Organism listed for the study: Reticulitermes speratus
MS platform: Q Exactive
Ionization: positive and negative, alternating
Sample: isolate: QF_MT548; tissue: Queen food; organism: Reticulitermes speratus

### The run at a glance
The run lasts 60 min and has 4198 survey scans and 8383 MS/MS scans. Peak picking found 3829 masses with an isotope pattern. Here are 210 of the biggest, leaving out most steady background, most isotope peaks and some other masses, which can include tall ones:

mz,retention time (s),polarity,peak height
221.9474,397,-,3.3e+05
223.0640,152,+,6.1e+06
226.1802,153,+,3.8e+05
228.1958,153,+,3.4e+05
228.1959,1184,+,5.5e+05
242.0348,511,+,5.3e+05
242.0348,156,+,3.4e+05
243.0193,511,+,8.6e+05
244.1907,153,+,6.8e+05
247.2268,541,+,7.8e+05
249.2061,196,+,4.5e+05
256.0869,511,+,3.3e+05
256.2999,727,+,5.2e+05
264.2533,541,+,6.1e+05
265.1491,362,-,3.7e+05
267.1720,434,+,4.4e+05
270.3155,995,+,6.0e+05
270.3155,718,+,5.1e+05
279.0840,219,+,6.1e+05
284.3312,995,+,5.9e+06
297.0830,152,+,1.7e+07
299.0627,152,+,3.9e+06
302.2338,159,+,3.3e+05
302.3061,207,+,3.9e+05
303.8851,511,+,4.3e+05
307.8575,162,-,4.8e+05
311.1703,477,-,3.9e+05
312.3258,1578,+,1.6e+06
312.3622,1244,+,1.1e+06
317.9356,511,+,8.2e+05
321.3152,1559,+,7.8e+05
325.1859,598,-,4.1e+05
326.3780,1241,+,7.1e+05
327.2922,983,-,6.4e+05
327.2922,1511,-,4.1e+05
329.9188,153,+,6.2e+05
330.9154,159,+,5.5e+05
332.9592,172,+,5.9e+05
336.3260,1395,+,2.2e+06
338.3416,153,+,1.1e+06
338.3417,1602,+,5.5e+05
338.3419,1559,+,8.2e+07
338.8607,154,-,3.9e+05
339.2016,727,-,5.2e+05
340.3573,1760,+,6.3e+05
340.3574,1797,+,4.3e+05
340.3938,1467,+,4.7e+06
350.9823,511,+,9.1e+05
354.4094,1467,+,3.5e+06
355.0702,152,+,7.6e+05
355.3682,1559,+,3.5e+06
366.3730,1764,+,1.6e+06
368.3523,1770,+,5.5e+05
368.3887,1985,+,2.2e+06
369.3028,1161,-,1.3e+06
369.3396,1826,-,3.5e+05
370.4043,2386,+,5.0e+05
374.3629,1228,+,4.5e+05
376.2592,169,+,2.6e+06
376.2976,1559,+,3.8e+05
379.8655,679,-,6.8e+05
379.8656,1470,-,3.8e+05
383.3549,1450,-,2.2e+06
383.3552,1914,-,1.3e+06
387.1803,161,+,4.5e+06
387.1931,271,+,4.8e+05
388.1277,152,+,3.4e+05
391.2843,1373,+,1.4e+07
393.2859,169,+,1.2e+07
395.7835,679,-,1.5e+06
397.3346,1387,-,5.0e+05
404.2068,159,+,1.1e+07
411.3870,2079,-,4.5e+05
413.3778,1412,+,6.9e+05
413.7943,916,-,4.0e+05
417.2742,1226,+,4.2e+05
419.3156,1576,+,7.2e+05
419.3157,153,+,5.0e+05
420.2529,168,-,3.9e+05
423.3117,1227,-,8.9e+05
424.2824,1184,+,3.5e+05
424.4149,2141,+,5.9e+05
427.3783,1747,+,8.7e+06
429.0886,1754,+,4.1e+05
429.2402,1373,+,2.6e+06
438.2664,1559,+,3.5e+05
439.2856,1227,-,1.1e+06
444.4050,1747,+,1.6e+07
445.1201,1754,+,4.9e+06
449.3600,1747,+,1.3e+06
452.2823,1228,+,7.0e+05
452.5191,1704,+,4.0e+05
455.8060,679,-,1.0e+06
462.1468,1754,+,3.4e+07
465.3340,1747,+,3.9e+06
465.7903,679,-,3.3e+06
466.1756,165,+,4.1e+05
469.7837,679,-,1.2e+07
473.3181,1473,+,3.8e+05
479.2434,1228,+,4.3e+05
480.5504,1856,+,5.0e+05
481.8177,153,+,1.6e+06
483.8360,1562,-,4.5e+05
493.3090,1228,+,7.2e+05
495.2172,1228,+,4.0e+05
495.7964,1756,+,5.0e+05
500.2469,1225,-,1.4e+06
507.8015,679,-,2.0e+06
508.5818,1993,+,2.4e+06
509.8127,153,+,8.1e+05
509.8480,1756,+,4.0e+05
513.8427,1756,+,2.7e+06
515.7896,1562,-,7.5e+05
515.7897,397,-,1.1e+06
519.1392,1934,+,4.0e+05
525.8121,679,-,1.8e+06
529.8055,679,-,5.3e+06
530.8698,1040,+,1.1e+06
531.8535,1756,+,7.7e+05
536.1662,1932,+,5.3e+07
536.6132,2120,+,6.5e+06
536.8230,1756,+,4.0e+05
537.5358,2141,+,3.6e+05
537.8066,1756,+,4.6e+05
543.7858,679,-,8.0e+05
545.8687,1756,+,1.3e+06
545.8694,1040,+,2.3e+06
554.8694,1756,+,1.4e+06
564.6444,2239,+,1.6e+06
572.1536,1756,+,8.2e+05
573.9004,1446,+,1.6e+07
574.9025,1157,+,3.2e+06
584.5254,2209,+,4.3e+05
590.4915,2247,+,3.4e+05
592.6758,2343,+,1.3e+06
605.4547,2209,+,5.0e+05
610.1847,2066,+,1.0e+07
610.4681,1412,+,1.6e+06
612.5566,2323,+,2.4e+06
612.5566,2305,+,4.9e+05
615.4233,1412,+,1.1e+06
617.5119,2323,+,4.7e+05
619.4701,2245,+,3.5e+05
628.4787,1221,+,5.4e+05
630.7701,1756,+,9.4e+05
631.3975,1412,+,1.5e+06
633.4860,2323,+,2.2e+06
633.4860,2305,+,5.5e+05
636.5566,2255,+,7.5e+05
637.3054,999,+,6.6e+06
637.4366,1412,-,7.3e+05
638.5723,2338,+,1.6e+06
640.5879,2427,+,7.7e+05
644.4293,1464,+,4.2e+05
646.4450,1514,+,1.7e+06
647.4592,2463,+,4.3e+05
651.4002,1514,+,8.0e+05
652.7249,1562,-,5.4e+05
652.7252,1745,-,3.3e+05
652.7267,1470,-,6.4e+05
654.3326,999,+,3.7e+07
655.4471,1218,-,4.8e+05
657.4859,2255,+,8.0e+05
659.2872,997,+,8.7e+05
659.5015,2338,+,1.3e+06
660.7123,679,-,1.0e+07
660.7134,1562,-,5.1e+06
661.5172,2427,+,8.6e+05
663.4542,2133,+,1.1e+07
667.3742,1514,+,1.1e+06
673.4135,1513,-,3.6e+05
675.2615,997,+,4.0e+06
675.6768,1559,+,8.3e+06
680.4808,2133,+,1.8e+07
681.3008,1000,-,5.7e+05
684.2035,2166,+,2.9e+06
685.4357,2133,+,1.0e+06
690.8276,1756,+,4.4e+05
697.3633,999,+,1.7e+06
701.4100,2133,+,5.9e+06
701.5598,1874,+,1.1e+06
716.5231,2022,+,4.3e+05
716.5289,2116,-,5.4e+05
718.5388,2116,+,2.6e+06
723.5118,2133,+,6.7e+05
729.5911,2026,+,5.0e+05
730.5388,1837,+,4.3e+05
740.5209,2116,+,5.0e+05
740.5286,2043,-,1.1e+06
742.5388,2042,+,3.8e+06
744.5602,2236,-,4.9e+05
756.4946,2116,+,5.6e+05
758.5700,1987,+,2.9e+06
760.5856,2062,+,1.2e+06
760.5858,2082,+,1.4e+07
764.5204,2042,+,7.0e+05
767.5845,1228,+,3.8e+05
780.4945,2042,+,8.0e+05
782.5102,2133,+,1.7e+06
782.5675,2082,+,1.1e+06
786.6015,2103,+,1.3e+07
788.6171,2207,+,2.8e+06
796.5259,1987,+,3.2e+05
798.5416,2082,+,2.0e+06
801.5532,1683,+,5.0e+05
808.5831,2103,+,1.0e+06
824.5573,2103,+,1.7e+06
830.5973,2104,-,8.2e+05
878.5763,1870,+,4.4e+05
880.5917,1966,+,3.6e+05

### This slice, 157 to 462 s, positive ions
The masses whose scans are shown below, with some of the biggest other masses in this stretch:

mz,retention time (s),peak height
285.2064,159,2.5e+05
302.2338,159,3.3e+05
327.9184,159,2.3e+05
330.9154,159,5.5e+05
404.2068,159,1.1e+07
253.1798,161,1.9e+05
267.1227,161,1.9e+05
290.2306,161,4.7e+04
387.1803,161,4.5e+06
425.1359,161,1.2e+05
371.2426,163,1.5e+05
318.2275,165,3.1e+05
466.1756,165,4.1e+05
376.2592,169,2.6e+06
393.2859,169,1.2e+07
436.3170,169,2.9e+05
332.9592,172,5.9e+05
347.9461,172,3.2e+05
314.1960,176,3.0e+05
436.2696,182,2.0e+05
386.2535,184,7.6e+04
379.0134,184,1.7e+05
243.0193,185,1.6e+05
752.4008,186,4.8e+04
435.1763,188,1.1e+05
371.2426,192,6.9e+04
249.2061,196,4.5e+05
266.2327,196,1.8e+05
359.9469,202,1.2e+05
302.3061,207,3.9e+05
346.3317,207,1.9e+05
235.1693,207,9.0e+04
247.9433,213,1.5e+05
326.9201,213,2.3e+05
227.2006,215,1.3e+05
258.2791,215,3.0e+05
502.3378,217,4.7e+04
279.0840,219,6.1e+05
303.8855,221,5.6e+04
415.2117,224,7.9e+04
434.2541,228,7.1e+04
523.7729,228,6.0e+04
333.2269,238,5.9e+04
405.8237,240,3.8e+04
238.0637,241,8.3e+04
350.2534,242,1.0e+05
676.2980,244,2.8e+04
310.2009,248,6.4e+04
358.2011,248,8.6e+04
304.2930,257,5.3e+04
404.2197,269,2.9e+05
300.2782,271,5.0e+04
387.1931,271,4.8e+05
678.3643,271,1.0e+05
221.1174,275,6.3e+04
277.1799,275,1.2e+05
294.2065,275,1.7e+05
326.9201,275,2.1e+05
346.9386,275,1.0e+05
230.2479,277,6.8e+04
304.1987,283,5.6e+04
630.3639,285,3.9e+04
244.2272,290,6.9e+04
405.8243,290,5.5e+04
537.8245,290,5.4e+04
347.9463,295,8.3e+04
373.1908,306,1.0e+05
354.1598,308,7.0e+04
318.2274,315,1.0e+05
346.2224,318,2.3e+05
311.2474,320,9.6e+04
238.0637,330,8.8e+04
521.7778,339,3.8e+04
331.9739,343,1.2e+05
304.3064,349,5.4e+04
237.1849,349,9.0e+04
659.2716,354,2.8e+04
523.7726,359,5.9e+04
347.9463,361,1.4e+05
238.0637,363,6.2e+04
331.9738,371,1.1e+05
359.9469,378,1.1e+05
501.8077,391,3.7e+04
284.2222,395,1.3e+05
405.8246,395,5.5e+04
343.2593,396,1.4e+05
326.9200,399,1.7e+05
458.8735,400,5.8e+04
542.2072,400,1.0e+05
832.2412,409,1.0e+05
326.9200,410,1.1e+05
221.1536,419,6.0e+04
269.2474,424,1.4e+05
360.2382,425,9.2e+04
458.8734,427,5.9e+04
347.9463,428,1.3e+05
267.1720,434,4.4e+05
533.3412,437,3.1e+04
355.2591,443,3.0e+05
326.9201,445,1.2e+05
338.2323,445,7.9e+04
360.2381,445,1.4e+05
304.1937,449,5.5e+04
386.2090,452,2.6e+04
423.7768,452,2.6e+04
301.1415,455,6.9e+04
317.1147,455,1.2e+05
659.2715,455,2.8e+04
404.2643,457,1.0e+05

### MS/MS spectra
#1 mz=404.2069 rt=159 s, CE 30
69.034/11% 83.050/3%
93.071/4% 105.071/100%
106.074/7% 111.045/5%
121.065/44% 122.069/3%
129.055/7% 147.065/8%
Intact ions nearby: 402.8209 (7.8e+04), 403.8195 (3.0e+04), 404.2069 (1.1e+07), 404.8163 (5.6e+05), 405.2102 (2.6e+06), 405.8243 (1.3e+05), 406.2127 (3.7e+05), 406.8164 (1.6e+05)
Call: Likely formula C22H26O6 ([M+NH4]+, ion C22H30NO6+). Estimated probability 0.98.
Candidates for C22H26O6 [M+NH4]+, with the chance of each:
Cc1ccc(C2OC3COC(c4ccc(C)cc4)OC3C(C(O)CO)O2)cc1 (0.47)
Cc1ccc(C2OCC(C(O)C(O)C3COC(c4ccc(C)cc4)O3)O2)cc1 (0.09)
Cc1ccccc1C1OC2COC(c3ccccc3C)OC2C(C(O)CO)O1 (0.04)
Cc1ccc(C2OCC(C3OC(c4ccc(C)cc4)OC3C(O)CO)O2)cc1 (0.03)
none of these (0.37)
Annotated peaks:
m/z 69.034 C4H5O+
m/z 105.071 C8H9+
m/z 111.045 C6H7O2+
m/z 121.065 C8H9O+
m/z 129.055 C6H9O3+
m/z 147.065 C6H11O4+

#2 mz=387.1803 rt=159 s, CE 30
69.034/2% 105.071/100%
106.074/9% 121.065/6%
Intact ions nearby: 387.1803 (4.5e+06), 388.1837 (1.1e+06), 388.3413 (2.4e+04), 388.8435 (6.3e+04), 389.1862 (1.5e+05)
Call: Appears at about the same time as scan 1, and together they fit one molecule, C22H26O6, as [M+NH4]+ there and [M+H]+ here. [M+H]+ of C22H26O6; best candidate, uncertain: Cc1ccc(C2OC3COC(c4ccc(C)cc4)OC3C(C(O)CO)O2)cc1. Estimated probability 0.51.
Candidates for C22H26O6 [M+H]+, with the chance of each:
Cc1ccc(C2OC3COC(c4ccc(C)cc4)OC3C(C(O)CO)O2)cc1 (0.51)
Cc1ccc(C2OCC(C3OC(c4ccc(C)cc4)OC3C(O)CO)O2)cc1 (0.05)
Cc1ccc(C2OCC(C(O)C(O)C3COC(c4ccc(C)cc4)O3)O2)cc1 (0.04)
none of these (0.40)
Annotated peaks:
m/z 105.071 C8H9+
m/z 121.065 C8H9O+

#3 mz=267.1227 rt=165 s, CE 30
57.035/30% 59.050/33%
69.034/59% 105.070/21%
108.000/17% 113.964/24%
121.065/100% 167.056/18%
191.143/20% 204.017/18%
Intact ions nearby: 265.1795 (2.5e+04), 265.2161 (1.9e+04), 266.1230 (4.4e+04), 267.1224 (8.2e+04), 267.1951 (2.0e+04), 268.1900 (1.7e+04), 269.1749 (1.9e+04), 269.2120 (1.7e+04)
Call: Tentative composition C14H19O5+. Estimated probability 0.78.
Annotated peaks:
m/z 57.035 C3H5O+
m/z 59.050 C3H7O+
m/z 69.034 C4H5O+
m/z 105.070 C8H9+
m/z 121.065 C8H9O+

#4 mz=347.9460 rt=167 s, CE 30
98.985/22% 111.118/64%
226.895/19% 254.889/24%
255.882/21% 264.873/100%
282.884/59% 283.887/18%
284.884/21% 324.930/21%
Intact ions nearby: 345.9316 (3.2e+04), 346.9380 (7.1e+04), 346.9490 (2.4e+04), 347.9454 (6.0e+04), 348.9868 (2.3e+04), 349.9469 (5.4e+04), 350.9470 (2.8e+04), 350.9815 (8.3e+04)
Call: Likely inorganic or metal-containing ion. Estimated probability 0.80.

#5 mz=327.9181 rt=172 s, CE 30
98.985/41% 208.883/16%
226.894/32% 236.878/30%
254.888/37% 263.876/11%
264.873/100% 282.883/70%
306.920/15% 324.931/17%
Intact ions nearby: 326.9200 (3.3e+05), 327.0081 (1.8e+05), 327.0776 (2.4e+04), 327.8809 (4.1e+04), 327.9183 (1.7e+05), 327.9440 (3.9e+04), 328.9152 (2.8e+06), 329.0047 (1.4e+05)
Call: Likely inorganic or metal-containing ion. Estimated probability 0.65.

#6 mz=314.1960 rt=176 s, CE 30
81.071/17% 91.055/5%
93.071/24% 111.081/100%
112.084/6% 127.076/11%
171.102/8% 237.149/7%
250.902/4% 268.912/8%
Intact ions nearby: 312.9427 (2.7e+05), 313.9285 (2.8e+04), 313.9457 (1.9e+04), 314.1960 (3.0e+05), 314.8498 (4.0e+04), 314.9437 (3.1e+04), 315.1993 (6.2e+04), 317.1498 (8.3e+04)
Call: Likely formula C16H24O5 ([M+NH4]+, ion C16H28NO5+). Estimated probability 0.97.
Annotated peaks:
m/z 81.071 C6H9+
m/z 91.055 C7H7+
m/z 93.071 C7H9+
m/z 111.081 C7H11O+
m/z 127.076 C7H11O2+
m/z 171.102 C9H15O3+
m/z 237.149 C14H21O3+ (loss of C2H7NO2)

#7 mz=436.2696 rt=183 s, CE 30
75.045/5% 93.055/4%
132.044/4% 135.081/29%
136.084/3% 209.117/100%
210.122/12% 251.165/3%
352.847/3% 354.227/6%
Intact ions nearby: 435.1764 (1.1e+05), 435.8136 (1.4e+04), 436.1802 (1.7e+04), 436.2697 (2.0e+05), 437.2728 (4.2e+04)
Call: Likely CC(C)OCC(O)COc1ccc(C(C)(C)c2ccc(OCC(O)CO)cc2)cc1 (C24H34O6, [M+NH4]+). Estimated probability 0.77. Class: Benzene and substituted derivatives.
Candidates for C24H34O6 [M+NH4]+, with the chance of each:
CC(C)OCC(O)COc1ccc(C(C)(C)c2ccc(OCC(O)CO)cc2)cc1 (0.77)
none of these (0.23)
Annotated peaks:
m/z 75.045 C3H7O2+
m/z 135.081 C9H11O+
m/z 209.117 C12H17O3+

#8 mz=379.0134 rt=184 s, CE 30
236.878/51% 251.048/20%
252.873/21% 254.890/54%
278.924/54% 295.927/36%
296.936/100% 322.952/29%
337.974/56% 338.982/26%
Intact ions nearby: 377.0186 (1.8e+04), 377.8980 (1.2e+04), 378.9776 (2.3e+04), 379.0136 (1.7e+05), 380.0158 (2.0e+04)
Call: Likely inorganic or metal-containing ion. Estimated probability 0.80.

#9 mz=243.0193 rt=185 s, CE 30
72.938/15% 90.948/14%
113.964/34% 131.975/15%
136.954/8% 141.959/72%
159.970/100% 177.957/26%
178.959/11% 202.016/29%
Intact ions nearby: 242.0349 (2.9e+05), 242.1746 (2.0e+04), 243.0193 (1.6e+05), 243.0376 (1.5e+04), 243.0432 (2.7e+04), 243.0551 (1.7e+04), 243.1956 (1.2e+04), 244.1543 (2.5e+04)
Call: Likely inorganic or metal-containing ion. Estimated probability 0.80.

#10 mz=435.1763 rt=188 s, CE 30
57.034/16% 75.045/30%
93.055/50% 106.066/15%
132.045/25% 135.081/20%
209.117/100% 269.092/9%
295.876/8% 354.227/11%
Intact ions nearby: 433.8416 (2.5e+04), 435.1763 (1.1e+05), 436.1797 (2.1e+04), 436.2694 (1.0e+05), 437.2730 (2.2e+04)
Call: Ion formula C21H27N2O8+; adduct and structure open. Another ion of the same compound would help confirm this. Estimated probability 0.91.
Annotated peaks:
m/z 57.034 C3H5O+
m/z 75.045 C3H7O2+
m/z 93.055 C3H9O3+
m/z 106.066 C7H8N+
m/z 132.045 C8H6NO+
m/z 135.081 C9H11O+
m/z 209.117 C12H17O3+
m/z 269.092 C15H13N2O3+

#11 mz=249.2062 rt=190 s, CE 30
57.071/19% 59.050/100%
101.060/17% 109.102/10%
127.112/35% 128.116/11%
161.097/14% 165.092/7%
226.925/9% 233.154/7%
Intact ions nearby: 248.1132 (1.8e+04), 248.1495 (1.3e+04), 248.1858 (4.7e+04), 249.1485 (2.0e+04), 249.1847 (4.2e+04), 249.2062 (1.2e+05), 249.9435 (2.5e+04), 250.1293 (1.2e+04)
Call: Likely formula C13H28O4 ([M+H]+, ion C13H29O4+). Estimated probability 0.99. Class: Organooxygen compounds.
Annotated peaks:
m/z 57.071 C4H9+
m/z 59.050 C3H7O+
m/z 101.060 C5H9O2+
m/z 109.102 C8H13+
m/z 127.112 C8H15O+

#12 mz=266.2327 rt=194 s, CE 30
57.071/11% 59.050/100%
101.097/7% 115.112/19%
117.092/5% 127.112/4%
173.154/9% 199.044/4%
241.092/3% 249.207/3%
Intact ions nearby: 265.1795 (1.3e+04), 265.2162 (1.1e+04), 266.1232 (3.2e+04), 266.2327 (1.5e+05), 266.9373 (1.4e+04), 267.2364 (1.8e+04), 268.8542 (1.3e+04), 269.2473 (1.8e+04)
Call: Appears at about the same time as scan 11, and together they fit one molecule, C13H28O4, as [M+H]+ there and [M+NH4]+ here. [M+NH4]+ of C13H28O4; a weak lead is Tri(propylene glycol) butyl ether, CCCCOCC(C)OCC(C)OCC(C)O or something close to it. Estimated probability 0.55. Class: Organooxygen compounds.
Candidates for C13H28O4 [M+NH4]+, with the chance of each:
Tri(propylene glycol) butyl ether, CCCCOCC(C)OCC(C)OCC(C)O (0.37)
3-[3-(3-butoxypropoxy)propoxy]propan-1-ol, CCCCOCCCOCCCOCCCO (0.14)
none of these (0.49)
Annotated peaks:
m/z 57.071 C4H9+
m/z 59.050 C3H7O+
m/z 101.097 C6H13O+
m/z 115.112 C7H15O+
m/z 117.092 C6H13O2+
m/z 173.154 C10H21O2+

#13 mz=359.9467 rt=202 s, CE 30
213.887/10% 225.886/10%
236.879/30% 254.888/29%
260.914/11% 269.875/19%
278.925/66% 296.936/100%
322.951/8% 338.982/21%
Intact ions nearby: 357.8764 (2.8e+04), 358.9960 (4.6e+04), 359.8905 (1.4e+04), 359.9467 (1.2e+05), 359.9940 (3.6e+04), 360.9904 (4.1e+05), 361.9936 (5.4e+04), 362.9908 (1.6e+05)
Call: Likely inorganic or metal-containing ion. Estimated probability 0.80.

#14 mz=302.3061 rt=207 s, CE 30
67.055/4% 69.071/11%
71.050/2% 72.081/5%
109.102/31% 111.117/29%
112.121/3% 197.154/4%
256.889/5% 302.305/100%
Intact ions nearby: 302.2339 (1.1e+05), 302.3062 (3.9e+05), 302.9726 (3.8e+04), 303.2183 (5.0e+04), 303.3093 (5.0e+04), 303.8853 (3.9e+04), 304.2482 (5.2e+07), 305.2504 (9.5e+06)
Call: Formula: undetermined. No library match.

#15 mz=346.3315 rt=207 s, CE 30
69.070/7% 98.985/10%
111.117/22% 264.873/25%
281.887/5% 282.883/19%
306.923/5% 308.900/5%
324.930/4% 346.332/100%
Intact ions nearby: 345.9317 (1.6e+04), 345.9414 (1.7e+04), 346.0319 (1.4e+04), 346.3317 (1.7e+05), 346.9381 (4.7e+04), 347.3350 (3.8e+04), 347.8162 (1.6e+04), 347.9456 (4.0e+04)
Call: Formula: undetermined. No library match.

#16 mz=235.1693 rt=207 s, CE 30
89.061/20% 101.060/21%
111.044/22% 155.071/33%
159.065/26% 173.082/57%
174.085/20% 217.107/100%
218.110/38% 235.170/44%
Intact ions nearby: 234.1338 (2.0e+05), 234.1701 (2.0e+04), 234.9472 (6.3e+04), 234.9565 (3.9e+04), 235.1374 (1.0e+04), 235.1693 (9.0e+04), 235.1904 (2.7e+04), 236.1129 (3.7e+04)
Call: Ion formula C15H23O2+; adduct and structure open. Another ion of the same compound would help confirm this. Some main peaks are unassigned, so the spectrum may be mixed. The spectrum may be mixed.

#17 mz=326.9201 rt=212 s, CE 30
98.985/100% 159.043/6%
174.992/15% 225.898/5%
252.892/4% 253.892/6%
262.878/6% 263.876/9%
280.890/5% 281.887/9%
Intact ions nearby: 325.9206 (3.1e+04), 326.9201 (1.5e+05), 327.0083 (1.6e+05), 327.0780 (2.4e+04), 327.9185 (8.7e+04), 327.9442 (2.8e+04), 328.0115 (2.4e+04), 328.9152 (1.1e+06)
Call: Likely inorganic or metal-containing ion. Estimated probability 0.80. The spectrum may be mixed.

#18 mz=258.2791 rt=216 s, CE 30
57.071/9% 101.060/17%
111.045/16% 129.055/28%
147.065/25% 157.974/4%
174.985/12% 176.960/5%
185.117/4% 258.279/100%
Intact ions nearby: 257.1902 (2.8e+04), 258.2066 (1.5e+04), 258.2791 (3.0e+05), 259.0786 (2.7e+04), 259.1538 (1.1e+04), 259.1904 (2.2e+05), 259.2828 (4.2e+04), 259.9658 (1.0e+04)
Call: Formula: undetermined. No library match.

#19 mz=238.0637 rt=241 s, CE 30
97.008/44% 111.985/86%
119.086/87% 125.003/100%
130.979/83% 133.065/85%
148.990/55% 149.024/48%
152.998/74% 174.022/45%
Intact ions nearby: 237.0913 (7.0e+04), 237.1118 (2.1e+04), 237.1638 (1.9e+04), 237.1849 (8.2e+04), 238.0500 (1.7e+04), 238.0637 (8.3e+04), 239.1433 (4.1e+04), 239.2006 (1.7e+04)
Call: Formula: undetermined. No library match.

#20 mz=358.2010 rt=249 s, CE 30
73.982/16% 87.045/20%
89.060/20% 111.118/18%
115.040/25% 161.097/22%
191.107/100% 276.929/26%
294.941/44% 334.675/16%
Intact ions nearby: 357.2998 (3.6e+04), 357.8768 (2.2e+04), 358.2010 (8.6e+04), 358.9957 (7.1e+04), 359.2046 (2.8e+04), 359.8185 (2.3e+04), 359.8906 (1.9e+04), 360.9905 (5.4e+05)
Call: Formula: undetermined. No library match. The spectrum may be mixed.

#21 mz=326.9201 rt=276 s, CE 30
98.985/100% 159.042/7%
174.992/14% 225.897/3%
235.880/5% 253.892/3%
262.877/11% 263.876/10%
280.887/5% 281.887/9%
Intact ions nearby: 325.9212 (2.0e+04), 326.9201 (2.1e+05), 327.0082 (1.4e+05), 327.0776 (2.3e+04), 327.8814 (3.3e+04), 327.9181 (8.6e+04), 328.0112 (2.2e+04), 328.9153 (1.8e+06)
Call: Likely inorganic or metal-containing ion. Estimated probability 0.80.

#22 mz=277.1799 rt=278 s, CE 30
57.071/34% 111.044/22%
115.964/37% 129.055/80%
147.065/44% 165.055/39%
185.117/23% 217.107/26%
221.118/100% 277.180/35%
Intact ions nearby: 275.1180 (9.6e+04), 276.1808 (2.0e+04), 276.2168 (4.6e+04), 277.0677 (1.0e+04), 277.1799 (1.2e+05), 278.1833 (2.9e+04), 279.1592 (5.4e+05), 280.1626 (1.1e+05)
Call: Tentative composition C17H25O3+. Estimated probability 0.77.
Annotated peaks:
m/z 57.071 C4H9+
m/z 111.044 C6H7O2+
m/z 129.055 C6H9O3+
m/z 165.055 C9H9O3+
m/z 185.117 C10H17O3+ (loss of C7H8)
m/z 221.118 C13H17O3+ (loss of C4H8)
m/z 277.180 precursor

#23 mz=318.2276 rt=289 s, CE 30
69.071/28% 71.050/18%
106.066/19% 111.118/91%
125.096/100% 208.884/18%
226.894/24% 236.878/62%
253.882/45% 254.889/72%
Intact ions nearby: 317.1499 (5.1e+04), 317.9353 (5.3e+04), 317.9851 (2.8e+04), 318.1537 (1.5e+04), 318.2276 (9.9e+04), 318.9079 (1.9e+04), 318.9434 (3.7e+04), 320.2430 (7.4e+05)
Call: Likely formula C16H28O5 ([M+NH4]+, ion C16H32NO5+). Estimated probability 0.91.
Annotated peaks:
m/z 69.071 C5H9+
m/z 71.050 C4H7O+
m/z 111.118 C8H15+
m/z 125.096 C8H13O+

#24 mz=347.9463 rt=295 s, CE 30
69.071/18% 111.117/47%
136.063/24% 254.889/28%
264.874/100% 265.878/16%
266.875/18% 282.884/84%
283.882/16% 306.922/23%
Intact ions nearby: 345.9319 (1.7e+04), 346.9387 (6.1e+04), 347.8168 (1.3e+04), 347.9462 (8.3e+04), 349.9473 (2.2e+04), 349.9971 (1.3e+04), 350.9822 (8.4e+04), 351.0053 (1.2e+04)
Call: Likely inorganic or metal-containing ion. Estimated probability 0.80.

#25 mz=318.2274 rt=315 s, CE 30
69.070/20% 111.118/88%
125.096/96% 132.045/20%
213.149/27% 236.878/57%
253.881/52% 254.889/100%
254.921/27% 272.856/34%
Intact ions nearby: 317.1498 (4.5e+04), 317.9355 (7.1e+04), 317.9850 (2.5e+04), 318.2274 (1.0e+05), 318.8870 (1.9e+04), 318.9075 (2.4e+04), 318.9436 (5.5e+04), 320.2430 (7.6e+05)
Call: Ion formula C16H32NO5+; adduct and structure open. Some main peaks are unassigned, so the spectrum may be mixed. The spectrum may be mixed.

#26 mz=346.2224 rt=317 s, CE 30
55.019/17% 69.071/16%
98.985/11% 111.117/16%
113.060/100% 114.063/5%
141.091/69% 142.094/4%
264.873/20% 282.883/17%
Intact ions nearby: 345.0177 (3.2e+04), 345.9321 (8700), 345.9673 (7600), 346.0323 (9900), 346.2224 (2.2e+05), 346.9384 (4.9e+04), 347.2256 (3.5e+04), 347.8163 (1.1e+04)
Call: Likely formula C17H28O6 ([M+NH4]+, ion C17H32NO6+). Estimated probability 0.94.
Annotated peaks:
m/z 55.019 C3H3O+
m/z 69.071 C5H9+
m/z 111.117 C8H15+
m/z 113.060 C6H9O2+
m/z 141.091 C8H13O2+

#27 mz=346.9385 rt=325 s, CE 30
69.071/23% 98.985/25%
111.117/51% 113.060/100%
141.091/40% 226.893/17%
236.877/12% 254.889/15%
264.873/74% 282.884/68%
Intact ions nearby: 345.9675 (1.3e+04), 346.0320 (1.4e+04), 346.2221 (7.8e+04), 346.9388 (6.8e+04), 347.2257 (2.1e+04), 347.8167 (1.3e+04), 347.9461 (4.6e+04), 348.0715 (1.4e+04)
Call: Formula: undetermined. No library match. The spectrum may be mixed.

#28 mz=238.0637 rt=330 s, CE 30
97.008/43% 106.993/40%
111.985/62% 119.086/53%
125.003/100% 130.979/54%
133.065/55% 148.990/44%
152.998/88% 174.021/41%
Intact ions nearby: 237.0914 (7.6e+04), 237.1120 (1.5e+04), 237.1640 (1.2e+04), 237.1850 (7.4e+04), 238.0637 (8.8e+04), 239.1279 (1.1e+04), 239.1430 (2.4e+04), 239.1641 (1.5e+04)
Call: Formula: undetermined. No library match.

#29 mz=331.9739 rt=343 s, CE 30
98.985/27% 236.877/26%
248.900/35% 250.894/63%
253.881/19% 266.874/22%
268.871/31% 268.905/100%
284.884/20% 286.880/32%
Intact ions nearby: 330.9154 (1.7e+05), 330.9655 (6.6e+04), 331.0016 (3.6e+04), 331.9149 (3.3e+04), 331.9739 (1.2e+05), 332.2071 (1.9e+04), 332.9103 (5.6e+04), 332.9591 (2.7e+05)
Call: Likely inorganic or metal-containing ion. Estimated probability 0.80.

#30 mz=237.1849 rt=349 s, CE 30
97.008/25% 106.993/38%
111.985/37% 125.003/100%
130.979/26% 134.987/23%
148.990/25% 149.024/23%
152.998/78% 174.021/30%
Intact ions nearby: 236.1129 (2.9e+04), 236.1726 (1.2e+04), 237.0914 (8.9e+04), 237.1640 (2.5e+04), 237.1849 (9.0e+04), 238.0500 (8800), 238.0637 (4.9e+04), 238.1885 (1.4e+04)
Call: Tentative composition C15H25O2+. This spectrum alone may not be enough to confirm it. Some main peaks are unassigned, so the spectrum may be mixed. The spectrum may be mixed.

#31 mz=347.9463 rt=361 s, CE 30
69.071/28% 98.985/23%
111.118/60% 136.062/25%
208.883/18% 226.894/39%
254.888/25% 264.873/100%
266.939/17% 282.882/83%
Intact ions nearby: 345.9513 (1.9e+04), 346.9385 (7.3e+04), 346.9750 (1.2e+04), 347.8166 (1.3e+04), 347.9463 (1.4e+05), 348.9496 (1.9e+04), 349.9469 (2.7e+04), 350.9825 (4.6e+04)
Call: Likely inorganic or metal-containing ion. Estimated probability 0.80.

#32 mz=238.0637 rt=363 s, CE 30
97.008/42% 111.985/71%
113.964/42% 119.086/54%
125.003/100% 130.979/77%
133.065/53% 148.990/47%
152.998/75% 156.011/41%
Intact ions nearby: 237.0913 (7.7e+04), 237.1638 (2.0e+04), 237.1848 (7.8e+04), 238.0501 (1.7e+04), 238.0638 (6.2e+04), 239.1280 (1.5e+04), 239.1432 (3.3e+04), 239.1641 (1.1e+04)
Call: Formula: undetermined. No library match.

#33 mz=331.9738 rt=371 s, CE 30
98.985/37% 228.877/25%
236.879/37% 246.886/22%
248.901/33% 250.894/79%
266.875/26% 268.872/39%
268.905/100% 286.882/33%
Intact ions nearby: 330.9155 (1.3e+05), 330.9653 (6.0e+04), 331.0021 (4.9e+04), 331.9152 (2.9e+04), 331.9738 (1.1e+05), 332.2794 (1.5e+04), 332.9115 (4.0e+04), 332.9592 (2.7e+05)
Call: Likely inorganic or metal-containing ion. Estimated probability 0.80.

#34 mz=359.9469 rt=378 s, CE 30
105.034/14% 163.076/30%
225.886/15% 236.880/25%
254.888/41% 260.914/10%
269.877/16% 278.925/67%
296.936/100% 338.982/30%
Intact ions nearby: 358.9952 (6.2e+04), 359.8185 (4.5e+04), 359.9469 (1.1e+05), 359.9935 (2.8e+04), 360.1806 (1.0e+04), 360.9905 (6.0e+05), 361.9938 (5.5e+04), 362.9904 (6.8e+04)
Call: Likely inorganic or metal-containing ion. Estimated probability 0.80.

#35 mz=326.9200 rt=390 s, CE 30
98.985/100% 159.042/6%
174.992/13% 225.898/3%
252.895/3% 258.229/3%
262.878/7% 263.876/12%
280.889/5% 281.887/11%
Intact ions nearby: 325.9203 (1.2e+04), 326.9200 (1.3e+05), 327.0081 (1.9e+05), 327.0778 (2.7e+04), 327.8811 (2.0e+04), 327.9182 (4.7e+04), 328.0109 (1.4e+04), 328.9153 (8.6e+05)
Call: Likely inorganic or metal-containing ion. Estimated probability 0.80. The spectrum may be mixed.

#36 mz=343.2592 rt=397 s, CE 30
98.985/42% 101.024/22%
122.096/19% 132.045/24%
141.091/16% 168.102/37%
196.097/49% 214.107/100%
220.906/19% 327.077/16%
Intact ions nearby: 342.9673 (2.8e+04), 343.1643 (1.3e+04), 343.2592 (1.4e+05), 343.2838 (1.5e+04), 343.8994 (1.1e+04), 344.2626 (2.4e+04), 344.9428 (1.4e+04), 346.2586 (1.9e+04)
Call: Tentative composition C18H35N2O4+. Estimated probability 0.58.
Annotated peaks:
m/z 101.024 C4H5O3+
m/z 122.096 C8H12N+
m/z 132.045 C8H6NO+
m/z 141.091 C8H13O2+
m/z 168.102 C9H14NO2+
m/z 214.107 C10H16NO4+

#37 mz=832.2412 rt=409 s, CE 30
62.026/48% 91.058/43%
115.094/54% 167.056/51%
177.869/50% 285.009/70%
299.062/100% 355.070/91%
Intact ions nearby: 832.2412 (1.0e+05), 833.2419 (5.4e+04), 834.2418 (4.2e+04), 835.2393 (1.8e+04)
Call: Likely siloxane background ion. Estimated probability 0.95.

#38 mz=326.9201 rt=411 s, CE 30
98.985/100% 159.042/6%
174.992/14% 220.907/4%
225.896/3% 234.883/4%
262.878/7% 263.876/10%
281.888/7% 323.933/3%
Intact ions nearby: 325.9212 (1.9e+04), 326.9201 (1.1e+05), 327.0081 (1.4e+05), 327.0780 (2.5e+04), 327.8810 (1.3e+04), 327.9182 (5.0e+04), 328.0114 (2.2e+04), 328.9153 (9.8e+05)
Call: Likely inorganic or metal-containing ion. Estimated probability 0.80. The spectrum may be mixed.

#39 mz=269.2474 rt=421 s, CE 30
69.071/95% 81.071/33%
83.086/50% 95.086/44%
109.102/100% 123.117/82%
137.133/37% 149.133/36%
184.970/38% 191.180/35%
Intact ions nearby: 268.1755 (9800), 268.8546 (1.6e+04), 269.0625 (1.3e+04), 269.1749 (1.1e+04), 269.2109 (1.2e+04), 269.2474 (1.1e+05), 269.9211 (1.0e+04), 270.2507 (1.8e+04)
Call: Likely formula C17H32O2 ([M+H]+, ion C17H33O2+). Estimated probability 0.81.
Candidates for C17H32O2 [M+H]+, with the chance of each:
CC(O)CC1C(C)(O)CCC2C(C)(C)CCCC21C (0.16)
none of these (0.84)
Annotated peaks:
m/z 69.071 C5H9+
m/z 81.071 C6H9+
m/z 83.086 C6H11+
m/z 95.086 C7H11+
m/z 109.102 C8H13+
m/z 123.117 C9H15+
m/z 137.133 C10H17+
m/z 191.180 C14H23+

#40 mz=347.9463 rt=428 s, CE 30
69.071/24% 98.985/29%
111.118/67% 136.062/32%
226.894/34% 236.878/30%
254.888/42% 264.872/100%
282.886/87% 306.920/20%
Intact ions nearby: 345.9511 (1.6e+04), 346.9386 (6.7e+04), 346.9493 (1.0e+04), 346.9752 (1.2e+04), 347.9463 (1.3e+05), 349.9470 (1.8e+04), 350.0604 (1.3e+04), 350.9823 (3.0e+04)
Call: Likely inorganic or metal-containing ion. Estimated probability 0.80.

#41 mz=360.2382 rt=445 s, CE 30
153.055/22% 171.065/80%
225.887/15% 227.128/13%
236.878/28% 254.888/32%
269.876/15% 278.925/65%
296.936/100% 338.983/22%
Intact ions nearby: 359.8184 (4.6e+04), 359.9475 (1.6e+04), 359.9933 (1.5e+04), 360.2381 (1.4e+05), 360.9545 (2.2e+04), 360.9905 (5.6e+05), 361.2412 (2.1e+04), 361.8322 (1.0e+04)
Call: Likely formula C18H30O6 ([M+NH4]+, ion C18H34NO6+). Some main peaks are unassigned, so the spectrum may be mixed. The spectrum may be mixed.

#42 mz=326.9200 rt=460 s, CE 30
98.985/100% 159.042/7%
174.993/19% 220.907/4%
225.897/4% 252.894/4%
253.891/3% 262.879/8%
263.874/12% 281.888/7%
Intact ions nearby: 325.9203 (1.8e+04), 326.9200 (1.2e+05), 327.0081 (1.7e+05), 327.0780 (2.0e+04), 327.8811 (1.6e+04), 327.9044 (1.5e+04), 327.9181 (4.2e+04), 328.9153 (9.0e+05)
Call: Likely inorganic or metal-containing ion. Estimated probability 0.80. The spectrum may be mixed.

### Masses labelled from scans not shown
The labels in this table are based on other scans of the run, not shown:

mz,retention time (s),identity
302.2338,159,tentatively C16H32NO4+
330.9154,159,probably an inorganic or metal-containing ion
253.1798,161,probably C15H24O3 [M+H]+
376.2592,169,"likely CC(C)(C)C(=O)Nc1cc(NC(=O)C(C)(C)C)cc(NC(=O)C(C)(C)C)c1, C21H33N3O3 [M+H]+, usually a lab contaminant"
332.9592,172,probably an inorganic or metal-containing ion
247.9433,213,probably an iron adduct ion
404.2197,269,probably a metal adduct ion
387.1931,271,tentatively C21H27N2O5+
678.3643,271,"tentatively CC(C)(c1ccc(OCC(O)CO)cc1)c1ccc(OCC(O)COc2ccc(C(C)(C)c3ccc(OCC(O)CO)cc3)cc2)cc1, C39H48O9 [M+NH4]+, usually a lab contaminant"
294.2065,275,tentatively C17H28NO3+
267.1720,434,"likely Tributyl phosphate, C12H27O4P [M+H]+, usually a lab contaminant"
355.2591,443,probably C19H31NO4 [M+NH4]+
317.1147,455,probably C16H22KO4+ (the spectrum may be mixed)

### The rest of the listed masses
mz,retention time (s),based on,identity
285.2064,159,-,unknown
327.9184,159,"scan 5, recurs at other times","probably an inorganic or metal-containing ion (perhaps background, or a peak's tail)"
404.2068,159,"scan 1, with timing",probably [M+NH4]+ of the molecule that gives 387.1803 (C22H26O6)
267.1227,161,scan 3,tentatively C14H19O5+
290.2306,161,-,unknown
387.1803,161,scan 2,"tentatively Cc1ccc(C2OC3COC(c4ccc(C)cc4)OC3C(C(O)CO)O2)cc1, C22H26O6 [M+H]+"
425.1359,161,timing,probably [M+K]+ of the molecule that gives 387.1803 (C22H26O6)
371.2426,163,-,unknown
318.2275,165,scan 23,probably C16H28O5 [M+NH4]+
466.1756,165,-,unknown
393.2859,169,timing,"probably [M+NH4]+ of the molecule that gives 376.2592 (C21H33N3O3), usually a lab contaminant"
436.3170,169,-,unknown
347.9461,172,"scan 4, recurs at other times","probably an inorganic or metal-containing ion (perhaps background, or a peak's tail)"
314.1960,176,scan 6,probably C16H24O5 [M+NH4]+
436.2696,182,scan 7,"likely CC(C)OCC(O)COc1ccc(C(C)(C)c2ccc(OCC(O)CO)cc2)cc1, C24H34O6 [M+NH4]+, usually a lab contaminant"
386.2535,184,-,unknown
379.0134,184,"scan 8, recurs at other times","probably an inorganic or metal-containing ion (perhaps background, or a peak's tail)"
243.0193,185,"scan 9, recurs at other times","probably an inorganic or metal-containing ion (perhaps background, or a peak's tail)"
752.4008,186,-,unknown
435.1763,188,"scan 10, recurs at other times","probably C21H27N2O8+ (perhaps background, or a peak's tail)"
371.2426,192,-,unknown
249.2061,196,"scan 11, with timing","probably [M+H]+ of the molecule that gives 266.2327 (tentatively Tri(propylene glycol) butyl ether or an isomer), usually a lab contaminant"
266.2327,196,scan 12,"tentatively Tri(propylene glycol) butyl ether or an isomer, C13H28O4 [M+NH4]+, usually a lab contaminant"
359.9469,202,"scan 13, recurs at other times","probably an inorganic or metal-containing ion (perhaps background, or a peak's tail)"
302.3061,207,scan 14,unknown
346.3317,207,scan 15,unknown
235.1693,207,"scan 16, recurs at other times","probably C15H23O2+ (the spectrum may be mixed) (perhaps background, or a peak's tail)"
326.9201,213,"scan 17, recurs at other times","probably an inorganic or metal-containing ion (perhaps background, or a peak's tail)"
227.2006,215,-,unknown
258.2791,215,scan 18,unknown
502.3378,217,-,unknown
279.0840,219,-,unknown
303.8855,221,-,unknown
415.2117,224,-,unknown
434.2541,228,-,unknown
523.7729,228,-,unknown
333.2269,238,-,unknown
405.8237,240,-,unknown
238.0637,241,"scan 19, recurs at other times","unknown (perhaps background, or a peak's tail)"
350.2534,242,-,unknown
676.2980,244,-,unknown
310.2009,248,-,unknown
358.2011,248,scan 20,unknown
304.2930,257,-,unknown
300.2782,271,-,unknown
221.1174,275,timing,probably an in-source fragment of the molecule that gives 277.1799 (tentatively C17H25O3+)
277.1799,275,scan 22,tentatively C17H25O3+
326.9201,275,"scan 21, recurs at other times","probably an inorganic or metal-containing ion (perhaps background, or a peak's tail)"
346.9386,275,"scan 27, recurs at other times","unknown (perhaps background, or a peak's tail)"
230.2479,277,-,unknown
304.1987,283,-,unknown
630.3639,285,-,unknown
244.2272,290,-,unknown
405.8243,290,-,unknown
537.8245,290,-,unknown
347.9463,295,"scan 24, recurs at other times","probably an inorganic or metal-containing ion (perhaps background, or a peak's tail)"
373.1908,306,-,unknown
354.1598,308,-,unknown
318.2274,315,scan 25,probably C16H32NO5+ (the spectrum may be mixed)
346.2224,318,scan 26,probably C17H28O6 [M+NH4]+
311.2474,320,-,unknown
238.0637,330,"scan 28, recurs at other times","unknown (perhaps background, or a peak's tail)"
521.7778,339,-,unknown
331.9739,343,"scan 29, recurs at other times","probably an inorganic or metal-containing ion (perhaps background, or a peak's tail)"
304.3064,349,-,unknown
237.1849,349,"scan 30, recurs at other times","tentatively C15H25O2+ (the spectrum may be mixed) (perhaps background, or a peak's tail)"
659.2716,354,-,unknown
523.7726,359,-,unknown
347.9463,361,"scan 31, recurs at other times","probably an inorganic or metal-containing ion (perhaps background, or a peak's tail)"
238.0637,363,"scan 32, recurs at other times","unknown (perhaps background, or a peak's tail)"
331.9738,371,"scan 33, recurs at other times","probably an inorganic or metal-containing ion (perhaps background, or a peak's tail)"
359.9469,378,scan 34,probably an inorganic or metal-containing ion
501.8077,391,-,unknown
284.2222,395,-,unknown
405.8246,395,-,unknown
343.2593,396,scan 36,tentatively C18H35N2O4+
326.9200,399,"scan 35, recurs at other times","probably an inorganic or metal-containing ion (perhaps background, or a peak's tail)"
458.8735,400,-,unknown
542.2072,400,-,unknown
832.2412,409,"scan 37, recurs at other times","probably a siloxane background ion (perhaps background, or a peak's tail)"
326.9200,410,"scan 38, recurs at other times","probably an inorganic or metal-containing ion (perhaps background, or a peak's tail)"
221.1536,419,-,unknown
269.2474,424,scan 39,probably C17H32O2 [M+H]+
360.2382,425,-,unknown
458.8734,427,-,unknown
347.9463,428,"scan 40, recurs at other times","probably an inorganic or metal-containing ion (perhaps background, or a peak's tail)"
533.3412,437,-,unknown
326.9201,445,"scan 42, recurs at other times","probably an inorganic or metal-containing ion (perhaps background, or a peak's tail)"
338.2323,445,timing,probably [M+H]+ of the molecule that gives 355.2591 (C19H31NO4)
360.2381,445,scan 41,probably C18H30O6 [M+NH4]+ (the spectrum may be mixed)
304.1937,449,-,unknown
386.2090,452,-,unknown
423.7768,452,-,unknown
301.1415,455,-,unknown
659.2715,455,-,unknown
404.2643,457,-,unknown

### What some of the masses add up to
- At 161 s, 3 masses probably come from one molecule, tentatively Cc1ccc(C2OC3COC(c4ccc(C)cc4)OC3C(C(O)CO)O2)cc1 (C22H26O6): 387.1803 [M+H]+, 404.2068 [M+NH4]+ and 425.1359 [M+K]+.
- At 169 s, 2 masses probably come from one molecule, likely CC(C)(C)C(=O)Nc1cc(NC(=O)C(C)(C)C)cc(NC(=O)C(C)(C)C)c1 (C21H33N3O3), usually a lab contaminant: 376.2592 [M+H]+ and 393.2859 [M+NH4]+.
- At 196 s, 2 masses probably come from one molecule, tentatively Tri(propylene glycol) butyl ether or an isomer (C13H28O4), usually a lab contaminant: 266.2327 [M+NH4]+ and 249.2061 [M+H]+.
- At 443 s, 2 masses probably come from one molecule, C19H31NO4: 355.2591 [M+NH4]+ and 338.2323 [M+H]+.